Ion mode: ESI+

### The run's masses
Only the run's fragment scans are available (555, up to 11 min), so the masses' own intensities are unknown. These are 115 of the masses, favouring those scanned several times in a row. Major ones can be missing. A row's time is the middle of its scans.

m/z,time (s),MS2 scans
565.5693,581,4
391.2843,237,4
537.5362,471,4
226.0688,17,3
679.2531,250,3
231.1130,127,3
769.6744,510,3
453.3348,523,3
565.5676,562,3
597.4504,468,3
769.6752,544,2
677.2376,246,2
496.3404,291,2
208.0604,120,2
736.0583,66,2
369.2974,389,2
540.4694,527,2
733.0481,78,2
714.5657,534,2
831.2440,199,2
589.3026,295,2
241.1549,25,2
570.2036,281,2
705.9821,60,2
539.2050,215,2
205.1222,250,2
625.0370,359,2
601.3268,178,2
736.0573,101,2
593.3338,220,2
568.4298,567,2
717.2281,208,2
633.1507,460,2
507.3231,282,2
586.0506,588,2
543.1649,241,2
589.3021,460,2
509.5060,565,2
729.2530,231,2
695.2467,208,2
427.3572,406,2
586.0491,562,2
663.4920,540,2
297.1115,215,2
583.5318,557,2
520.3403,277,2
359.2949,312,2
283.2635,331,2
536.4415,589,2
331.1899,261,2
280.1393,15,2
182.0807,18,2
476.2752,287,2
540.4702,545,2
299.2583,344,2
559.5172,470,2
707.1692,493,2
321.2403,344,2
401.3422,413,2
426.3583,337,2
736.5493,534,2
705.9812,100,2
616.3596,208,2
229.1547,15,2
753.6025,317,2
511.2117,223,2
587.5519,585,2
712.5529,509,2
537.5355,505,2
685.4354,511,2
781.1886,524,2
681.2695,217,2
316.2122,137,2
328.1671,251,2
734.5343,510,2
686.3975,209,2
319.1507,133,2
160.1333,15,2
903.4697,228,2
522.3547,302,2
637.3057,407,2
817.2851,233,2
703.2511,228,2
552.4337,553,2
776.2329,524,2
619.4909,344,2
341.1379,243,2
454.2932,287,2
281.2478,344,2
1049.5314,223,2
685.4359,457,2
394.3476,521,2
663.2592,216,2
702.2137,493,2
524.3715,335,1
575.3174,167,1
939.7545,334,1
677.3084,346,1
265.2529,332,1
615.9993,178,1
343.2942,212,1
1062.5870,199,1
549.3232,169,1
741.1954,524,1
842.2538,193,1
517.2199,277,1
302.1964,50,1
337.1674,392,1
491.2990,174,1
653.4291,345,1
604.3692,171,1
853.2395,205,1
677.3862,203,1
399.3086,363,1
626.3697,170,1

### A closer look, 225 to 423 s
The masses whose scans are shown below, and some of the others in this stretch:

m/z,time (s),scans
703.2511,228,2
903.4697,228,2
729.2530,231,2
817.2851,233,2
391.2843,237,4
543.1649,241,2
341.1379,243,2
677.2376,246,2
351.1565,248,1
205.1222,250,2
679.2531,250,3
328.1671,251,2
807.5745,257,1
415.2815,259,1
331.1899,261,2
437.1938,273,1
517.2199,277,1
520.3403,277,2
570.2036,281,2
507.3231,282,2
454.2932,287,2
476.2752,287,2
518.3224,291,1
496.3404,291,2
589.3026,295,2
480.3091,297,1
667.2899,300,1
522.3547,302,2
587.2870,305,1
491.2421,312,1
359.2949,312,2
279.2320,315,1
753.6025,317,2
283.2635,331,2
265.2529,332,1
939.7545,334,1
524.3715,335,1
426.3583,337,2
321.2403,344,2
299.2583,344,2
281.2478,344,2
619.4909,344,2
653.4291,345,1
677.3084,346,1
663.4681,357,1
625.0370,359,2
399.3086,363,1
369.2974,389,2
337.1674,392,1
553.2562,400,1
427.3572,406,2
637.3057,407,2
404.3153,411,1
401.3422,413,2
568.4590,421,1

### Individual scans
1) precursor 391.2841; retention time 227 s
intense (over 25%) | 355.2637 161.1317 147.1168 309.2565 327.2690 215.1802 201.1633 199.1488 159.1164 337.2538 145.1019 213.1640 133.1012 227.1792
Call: Level 2: 12-Ketolithocholic acid | C24H38O4 | [M+H]+ | CC(CCC(=O)O)C1CCC2C3CCC4CC(O)CCC4(C)C3CC(=O)C12C.
Fragment ions:
  133.1012: C10H13+
  145.1019: C11H13+
  147.1168: C11H15+
  159.1164: C12H15+
  161.1317: C12H17+
  199.1488: C15H19+
  201.1633: C15H21+
  213.1640: C16H21+
  215.1802: C16H23+
  227.1792: C17H23+
  309.2565: C23H33+
  327.2690: C23H35O+ (loss of CH2O2 + H2O)
  337.2538: C24H33O+ (loss of 3 H2O)
  355.2637: C24H35O2+ (loss of 2 H2O)

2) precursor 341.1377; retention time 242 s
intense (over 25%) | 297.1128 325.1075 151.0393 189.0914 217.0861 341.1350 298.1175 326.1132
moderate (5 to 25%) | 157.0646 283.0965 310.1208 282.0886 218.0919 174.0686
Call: Formula C20H20O5, ion [M+H]+. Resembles alpha-guaiaconic acid (Oc1ccc(-c2oc(-c3ccc(O)c(OC)c3)c(C)c2C)cc1OC) but not peak for peak; possibly an isomer. Class: Phenols.
Fragment ions:
  151.0393: C8H7O3+
  174.0686: C11H10O2+•
  189.0914: C12H13O2+
  282.0886: C17H14O4+•
  297.1128: C18H17O4+ (loss of C2H4O)
  310.1208: C19H18O4+•
  325.1075: C19H17O5+ (loss of CH4)
  341.1350: precursor

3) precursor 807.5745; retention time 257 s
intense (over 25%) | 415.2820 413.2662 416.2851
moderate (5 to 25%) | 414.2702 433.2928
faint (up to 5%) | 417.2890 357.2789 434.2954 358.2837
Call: The ion is C48H80NaO8+. Confidence 1.00. Class: Steroids and steroid derivatives.
Fragment ions:
  413.2662: C24H38NaO4+
  415.2820: C24H40NaO4+
  433.2928: C24H42NaO5+

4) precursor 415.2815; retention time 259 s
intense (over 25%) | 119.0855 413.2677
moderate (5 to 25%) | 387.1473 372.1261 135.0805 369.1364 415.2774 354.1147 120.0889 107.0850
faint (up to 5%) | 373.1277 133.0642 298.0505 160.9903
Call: [M+Na]+ of C24H40O4; a weak lead is Deoxycholic acid, CC(CCC(=O)O)C1CCC2C3CCC4CC(O)CCC4(C)C3CC(O)C12C or something close to it. Confidence 0.64. Class: Steroids and steroid derivatives.
Candidates for C24H40O4 [M+Na]+, with the chance of each:
  0.12 Deoxycholic acid, CC(CCC(=O)O)C1CCC2C3CCC4CC(O)CCC4(C)C3CC(O)C12C
  0.11 CC(CCC(=O)O)C1CCC2C3CCC4CC(O)CCC4(C)C3C(O)CC12C
  0.09 Isodeoxycholic acid, CC(CCC(=O)O)C1CCC2C3C(O)CC4CCCCC4(C)C3CC(O)C12C
  0.05 Avideoxycholic acid, CC(CCC(=O)O)C1C(O)CC2C3CCC4CC(O)CCC4(C)C3CCC21C
  0.05 ChenoDeoxyCholic acid, CC(CCC(=O)O)C1CCC2C3C(O)CC4CC(O)CCC4(C)C3CCC12C
  0.58 not listed
Fragment ions:
  107.0850: C8H11+
  119.0855: C9H11+
  133.0642: C9H9O+
  135.0805: C9H11O+
  415.2774: precursor

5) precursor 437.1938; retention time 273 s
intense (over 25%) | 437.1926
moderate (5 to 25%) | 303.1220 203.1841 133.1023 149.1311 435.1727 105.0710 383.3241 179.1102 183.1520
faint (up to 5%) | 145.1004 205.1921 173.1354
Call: [M+Na]+ of C24H30O6; a weak lead is Eplerenone, COC(=O)C1CC2=CC(=O)CCC2(C)C23OC2CC2(C)C(CCC24CCC(=O)O4)C13 or something close to it.

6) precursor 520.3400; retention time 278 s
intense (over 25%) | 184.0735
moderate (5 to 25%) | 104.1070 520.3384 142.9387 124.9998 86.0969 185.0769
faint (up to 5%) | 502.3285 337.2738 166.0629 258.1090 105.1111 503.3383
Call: [M+H]+ of LPC 18:2, C26H50NO7P (rule-based lipid annotation).
Fragment ions:
  86.0969: C5H12N+
  104.1070: C5H14NO+
  124.9998: C2H6O4P+
  184.0735: C5H15NO4P+
  502.3285: C26H49NO6P+ (loss of H2O)
  520.3384: precursor

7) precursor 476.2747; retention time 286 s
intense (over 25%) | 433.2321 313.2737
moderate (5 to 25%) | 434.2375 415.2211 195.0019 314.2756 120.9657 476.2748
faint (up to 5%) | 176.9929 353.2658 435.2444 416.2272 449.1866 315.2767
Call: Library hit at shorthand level: LPE 16:0 | C21H44NO7P | [M+Na]+. Branching and the place of the chain on the backbone are not determined. (lysophosphatidylethanolamine).
Fragment ions:
  176.9929: C3H7NaO5P+
  313.2737: C19H37O3+
  353.2658: C19H38NaO4+
  415.2211: C19H37NaO6P+ (loss of C2H7NO)
  433.2321: C19H39NaO7P+ (loss of C2H5N)
  476.2748: precursor

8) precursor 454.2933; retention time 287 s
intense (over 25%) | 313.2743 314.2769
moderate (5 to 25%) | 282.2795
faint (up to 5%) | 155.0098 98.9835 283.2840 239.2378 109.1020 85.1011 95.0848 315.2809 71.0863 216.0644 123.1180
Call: Appears at about the same time as scan 7, and the two masses fit one molecule, C21H44NO7P, as [M+Na]+ there and [M+H]+ here. [M+H]+ of LPE 16:0, C21H44NO7P (rule-based lipid annotation). The spectrum gives chain length, not branching or attachment site.
Fragment ions:
  155.0098: C3H8O5P+
  282.2795: C18H36NO+
  313.2743: C19H37O3+

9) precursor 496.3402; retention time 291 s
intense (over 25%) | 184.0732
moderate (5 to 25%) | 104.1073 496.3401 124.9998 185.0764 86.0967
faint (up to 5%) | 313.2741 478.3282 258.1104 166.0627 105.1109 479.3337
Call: LPC 16:0, C24H50NO7P, [M+H]+; lysophosphatidylcholine by its class-specific fragments.
Fragment ions:
  86.0967: C5H12N+
  104.1073: C5H14NO+
  124.9998: C2H6O4P+
  184.0732: C5H15NO4P+
  313.2741: C19H37O3+
  496.3401: precursor

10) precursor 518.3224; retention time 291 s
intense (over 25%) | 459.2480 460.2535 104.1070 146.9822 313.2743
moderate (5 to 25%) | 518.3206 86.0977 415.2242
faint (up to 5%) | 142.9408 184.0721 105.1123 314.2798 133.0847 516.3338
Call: Elutes with scan 9, and together they fit one molecule, C24H50NO7P, as [M+H]+ there and [M+Na]+ here. Lipid LPC 16:0 (C24H50NO7P, [M+Na]+); chains and positions are not fixed. Confidence 0.96.
Fragment ions:
  104.1070: C5H14NO+
  146.9822: C2H5NaO4P+
  313.2743: C19H37O3+
  459.2480: C21H41NaO7P+ (loss of C3H9N)
  518.3206: precursor

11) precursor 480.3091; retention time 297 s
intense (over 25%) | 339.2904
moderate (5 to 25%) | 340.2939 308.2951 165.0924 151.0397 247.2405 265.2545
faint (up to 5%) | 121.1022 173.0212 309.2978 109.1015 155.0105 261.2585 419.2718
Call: LPE 18:1, C23H46NO7P, [M+H]+; lysophosphatidylethanolamine by its class-specific fragments.
Fragment ions:
  121.1022: C9H13+
  151.0397: C8H7O3+
  173.0212: C3H10O6P+
  308.2951: C20H38NO+
  339.2904: C21H39O3+

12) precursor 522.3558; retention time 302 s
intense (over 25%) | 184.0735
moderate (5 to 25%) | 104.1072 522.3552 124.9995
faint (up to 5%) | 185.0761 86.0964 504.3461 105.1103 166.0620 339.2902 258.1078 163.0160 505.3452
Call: Fragments are those of a lysophosphatidylcholine. Mass fits LPC 18:1, C26H52NO7P, as [M+H]+. The chain is known only by its carbons and double bonds.
Fragment ions:
  86.0964: C5H12N+
  104.1072: C5H14NO+
  124.9995: C2H6O4P+
  184.0735: C5H15NO4P+
  504.3461: C26H51NO6P+ (loss of H2O)
  522.3552: precursor

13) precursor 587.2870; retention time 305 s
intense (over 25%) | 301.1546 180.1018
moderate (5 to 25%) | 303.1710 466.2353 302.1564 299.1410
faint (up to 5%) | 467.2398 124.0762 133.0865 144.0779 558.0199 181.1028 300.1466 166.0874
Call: Ion formula probably C33H39N4O6+. Confidence 0.77. Class: Tetrapyrroles and derivatives.
Candidates for C33H38N4O6 [M+H]+, with the chance of each:
  0.13 CC=C1C(=Cc2[nH]c(C=c3[nH]c(=CC4=NC(=O)C(CC)=C4C)c(C)c3CCC(=O)O)c(CCC(=O)O)c2C)N=C(O)C1C
  0.08 C=Cc1c(CC2=NC(=O)C(CCC(=O)O)=C2C)[nH]c(Cc2[nH]c(CC3=NC(=O)C(CCC(=O)O)=C3C)c(C)c2CC)c1C
  0.04 CCC1=C(C)C(=O)NC1=CC1=NC(=Cc2[nH]c(C=C3NC(=O)C(C)=C3CC)c(C)c2CCC(=O)O)C(CCC(=O)O)=C1C
  0.04 C=CC1=C(C)C(CC2=NC(=Cc3[nH]c(C=C4NC(=O)C(C)C4=CC)c(C)c3CCC(=O)O)C(CCC(=O)O)=C2C)NC1=O
  0.71 not listed
Fragment ions:
  180.1018: C10H14NO2+
  301.1546: C17H21N2O3+
  303.1710: C17H23N2O3+

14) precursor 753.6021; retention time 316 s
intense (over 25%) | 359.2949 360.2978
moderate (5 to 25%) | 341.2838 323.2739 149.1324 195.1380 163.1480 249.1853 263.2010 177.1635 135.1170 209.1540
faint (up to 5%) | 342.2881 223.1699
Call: The ion is C48H81O6+. Confidence 1.00.
Fragment ions:
  135.1170: C10H15+
  149.1324: C11H17+
  163.1480: C12H19+
  177.1635: C13H21+
  195.1380: C12H19O2+
  209.1540: C13H21O2+
  223.1699: C14H23O2+
  249.1853: C16H25O2+
  263.2010: C17H27O2+
  323.2739: C24H35+
  341.2838: C24H37O+
  359.2949: C24H39O2+

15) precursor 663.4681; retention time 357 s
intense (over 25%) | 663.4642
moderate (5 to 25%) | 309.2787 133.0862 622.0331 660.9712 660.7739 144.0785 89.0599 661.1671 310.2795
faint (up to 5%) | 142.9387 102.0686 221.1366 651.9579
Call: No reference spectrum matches. Formula: undetermined. By mass alone: 133.0862 C6H13O3+, 89.0599 C4H9O2+.

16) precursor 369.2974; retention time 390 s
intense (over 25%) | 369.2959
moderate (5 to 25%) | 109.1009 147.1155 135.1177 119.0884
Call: Ion formula probably C20H42NaO4+. A better scan would help confirm this. Confidence 0.86.
Candidates for C20H42O4 [M+Na]+, with the chance of each:
  0.18 1-O-(2R-methoxy-hexadecyl)-glycerol, CCCCCCCCCCCCCCC(COCC(O)CO)OC
  0.07 icosane-1,2,3,4-tetrol, CCCCCCCCCCCCCCCCC(O)C(O)C(O)CO
  0.05 3-(1-methoxyhexadecoxy)propane-1,2-diol, CCCCCCCCCCCCCCCC(OC)OCC(O)CO
  0.05 1,8-dihexoxyoctane-1,8-diol, CCCCCCOC(O)CCCCCCC(O)OCCCCCC
  0.65 not listed
Fragment ions:
  109.1009: C8H13+
  135.1177: C10H15+
  369.2959: precursor

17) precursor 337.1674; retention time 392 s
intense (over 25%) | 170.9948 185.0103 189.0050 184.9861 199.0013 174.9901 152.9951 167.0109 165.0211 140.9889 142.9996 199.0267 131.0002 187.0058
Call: Reads as metal adduct ion. Confidence 0.62.

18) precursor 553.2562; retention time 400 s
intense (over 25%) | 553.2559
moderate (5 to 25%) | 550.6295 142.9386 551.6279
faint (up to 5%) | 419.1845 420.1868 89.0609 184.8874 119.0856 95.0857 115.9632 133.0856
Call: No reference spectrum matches. Formula: undetermined. By mass alone: 119.0856 C9H11+, 95.0857 C7H11+.

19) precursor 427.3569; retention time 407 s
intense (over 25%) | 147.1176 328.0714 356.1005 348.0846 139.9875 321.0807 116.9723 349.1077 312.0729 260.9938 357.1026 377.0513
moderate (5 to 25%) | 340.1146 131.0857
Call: The ion is C29H47O2+. A better scan would help confirm this. Much of the strong signal is not assigned to this ion.

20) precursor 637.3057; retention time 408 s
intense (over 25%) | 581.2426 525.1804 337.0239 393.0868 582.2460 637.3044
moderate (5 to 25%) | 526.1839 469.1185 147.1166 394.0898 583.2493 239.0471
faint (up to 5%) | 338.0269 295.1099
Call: Ion formula probably C33H51O8P2+. Confidence 0.58.
Candidates for C33H50O8P2 [M+H]+, with the chance of each:
  0.47 CC(C)(C)c1ccc(OP2(=O)OCC3(CO2)COP(=O)(Oc2ccc(C(C)(C)C)cc2C(C)(C)C)OC3)c(C(C)(C)C)c1
  0.53 not listed
Fragment ions:
  147.1166: C11H15+
  239.0471: C11H12O4P+
  337.0239: C11H15O8P2+
  393.0868: C15H23O8P2+
  469.1185: C21H27O8P2+
  525.1804: C25H35O8P2+
  581.2426: C29H43O8P2+ (loss of C4H8)
  637.3044: precursor

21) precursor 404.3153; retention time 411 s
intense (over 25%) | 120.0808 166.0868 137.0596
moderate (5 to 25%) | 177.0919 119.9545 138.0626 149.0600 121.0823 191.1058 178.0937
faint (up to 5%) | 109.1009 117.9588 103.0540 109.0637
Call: [M+H]+ of C25H41NO3; probably Phe-C16:0, CCCCCCCCCCCCCCCC(=O)NC(Cc1ccccc1)C(=O)O or a near isomer. Confidence 0.81.
Fragment ions:
  103.0540: C8H7+
  109.1009: C8H13+
  120.0808: C8H10N+
  137.0596: C8H9O2+
  149.0600: C9H9O2+
  166.0868: C9H12NO2+
  177.0919: C11H13O2+
  191.1058: C12H15O2+

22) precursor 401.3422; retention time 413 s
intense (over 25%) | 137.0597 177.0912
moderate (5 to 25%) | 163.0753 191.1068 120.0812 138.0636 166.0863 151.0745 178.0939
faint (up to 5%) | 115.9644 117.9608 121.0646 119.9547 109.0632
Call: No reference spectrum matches. Candidate ion formulas, none certain: C27H45O2+ 0.83. If C27H45O2+: fragment formulas: 191.1068 C12H15O2+, 177.0912 C11H13O2+, 163.0753 C10H11O2+, 151.0745 C9H11O2+, 137.0597 C8H9O2+.

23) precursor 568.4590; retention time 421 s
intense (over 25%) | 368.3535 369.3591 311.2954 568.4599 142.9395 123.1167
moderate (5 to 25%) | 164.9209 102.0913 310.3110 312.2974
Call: Ion C33H62NO6+, likely [M+H]+ of C33H61NO6; structure open. Confidence 0.82.
Candidates for C33H61NO6 [M+H]+, with the chance of each:
  0.21 CCCCCCCCCCCCCCCCCC(=O)OCCN1C(C)(C)CC(OC(=O)CCC(=O)O)CC1(C)C (in silico)
  0.79 not listed
Fragment ions:
  102.0913: C5H12NO+
  123.1167: C9H15+
  310.3110: C20H40NO+
  311.2954: C20H39O2+
  368.3535: C23H46NO2+
  568.4599: precursor

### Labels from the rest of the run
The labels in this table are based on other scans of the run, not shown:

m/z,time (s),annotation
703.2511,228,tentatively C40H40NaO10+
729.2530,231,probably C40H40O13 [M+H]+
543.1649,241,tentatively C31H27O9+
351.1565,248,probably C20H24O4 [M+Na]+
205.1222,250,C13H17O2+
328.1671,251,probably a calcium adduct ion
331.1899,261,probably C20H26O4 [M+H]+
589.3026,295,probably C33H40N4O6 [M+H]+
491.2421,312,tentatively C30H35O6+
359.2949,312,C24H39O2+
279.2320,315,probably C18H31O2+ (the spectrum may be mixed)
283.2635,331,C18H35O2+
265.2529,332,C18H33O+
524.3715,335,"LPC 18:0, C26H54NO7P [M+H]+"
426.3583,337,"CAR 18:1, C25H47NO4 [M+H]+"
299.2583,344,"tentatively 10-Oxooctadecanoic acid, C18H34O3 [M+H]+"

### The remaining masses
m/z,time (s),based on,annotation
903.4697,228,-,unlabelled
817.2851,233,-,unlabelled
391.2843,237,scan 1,"putatively 12-Ketolithocholic acid, C24H38O4 [M+H]+"
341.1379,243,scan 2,"tentatively alpha-guaiaconic acid or an isomer, C20H20O5 [M+H]+"
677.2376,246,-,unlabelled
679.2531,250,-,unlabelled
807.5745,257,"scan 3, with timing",probably [2M+Na]+ of the molecule that gives 415.2815 (tentatively Deoxycholic acid or an isomer)
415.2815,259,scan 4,"tentatively Deoxycholic acid or an isomer, C24H40O4 [M+Na]+"
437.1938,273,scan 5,"tentatively Eplerenone or an isomer, C24H30O6 [M+Na]+"
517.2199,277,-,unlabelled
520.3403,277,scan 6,"LPC 18:2, C26H50NO7P [M+H]+"
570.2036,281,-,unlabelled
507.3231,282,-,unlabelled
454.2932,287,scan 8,"LPE 16:0, C21H44NO7P [M+H]+"
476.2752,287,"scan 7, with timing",probably [M+Na]+ of the molecule that gives 454.2932 (LPE 16:0)
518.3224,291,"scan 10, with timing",probably [M+Na]+ of the molecule that gives 496.3404 (LPC 16:0)
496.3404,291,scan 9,"LPC 16:0, C24H50NO7P [M+H]+"
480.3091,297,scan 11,"LPE 18:1, C23H46NO7P [M+H]+"
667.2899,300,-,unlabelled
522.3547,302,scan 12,"LPC 18:1, C26H52NO7P [M+H]+"
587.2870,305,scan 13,tentatively C33H39N4O6+
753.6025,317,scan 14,C48H81O6+
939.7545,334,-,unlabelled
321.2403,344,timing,probably [M+Na]+ of the molecule that gives 299.2583 (tentatively 10-Oxooctadecanoic acid)
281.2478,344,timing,probably [M+H-H2O]+ of the molecule that gives 299.2583 (tentatively 10-Oxooctadecanoic acid)
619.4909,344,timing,probably [2M+Na]+ of the molecule that gives 299.2583 (tentatively 10-Oxooctadecanoic acid)
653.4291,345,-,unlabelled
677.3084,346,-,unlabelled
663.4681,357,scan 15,unlabelled
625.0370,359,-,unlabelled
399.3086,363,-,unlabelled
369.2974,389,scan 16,tentatively C20H42NaO4+
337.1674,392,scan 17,probably a metal adduct ion
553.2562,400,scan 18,unlabelled
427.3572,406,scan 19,probably C29H47O2+ (the spectrum may be mixed)
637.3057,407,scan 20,tentatively C33H51O8P2+
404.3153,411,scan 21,"likely Phe-C16:0 or an isomer, C25H41NO3 [M+H]+"
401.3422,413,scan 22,unlabelled
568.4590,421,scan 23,probably C33H61NO6 [M+H]+

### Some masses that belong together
- At 259 s, 2 masses probably come from one molecule, tentatively Deoxycholic acid or an isomer (C24H40O4): 415.2815 [M+Na]+ and 807.5745 [2M+Na]+.
- At 287 s, 2 masses probably come from one molecule, LPE 16:0 (C21H44NO7P): 454.2932 [M+H]+ and 476.2752 [M+Na]+.
- At 291 s, 2 masses probably come from one molecule, LPC 16:0 (C24H50NO7P): 496.3404 [M+H]+ and 518.3224 [M+Na]+.
- At 344 s, 4 masses probably come from one molecule, tentatively 10-Oxooctadecanoic acid (C18H34O3): 299.2583 [M+H]+, 321.2403 [M+Na]+, 281.2478 [M+H-H2O]+ and 619.4909 [2M+Na]+.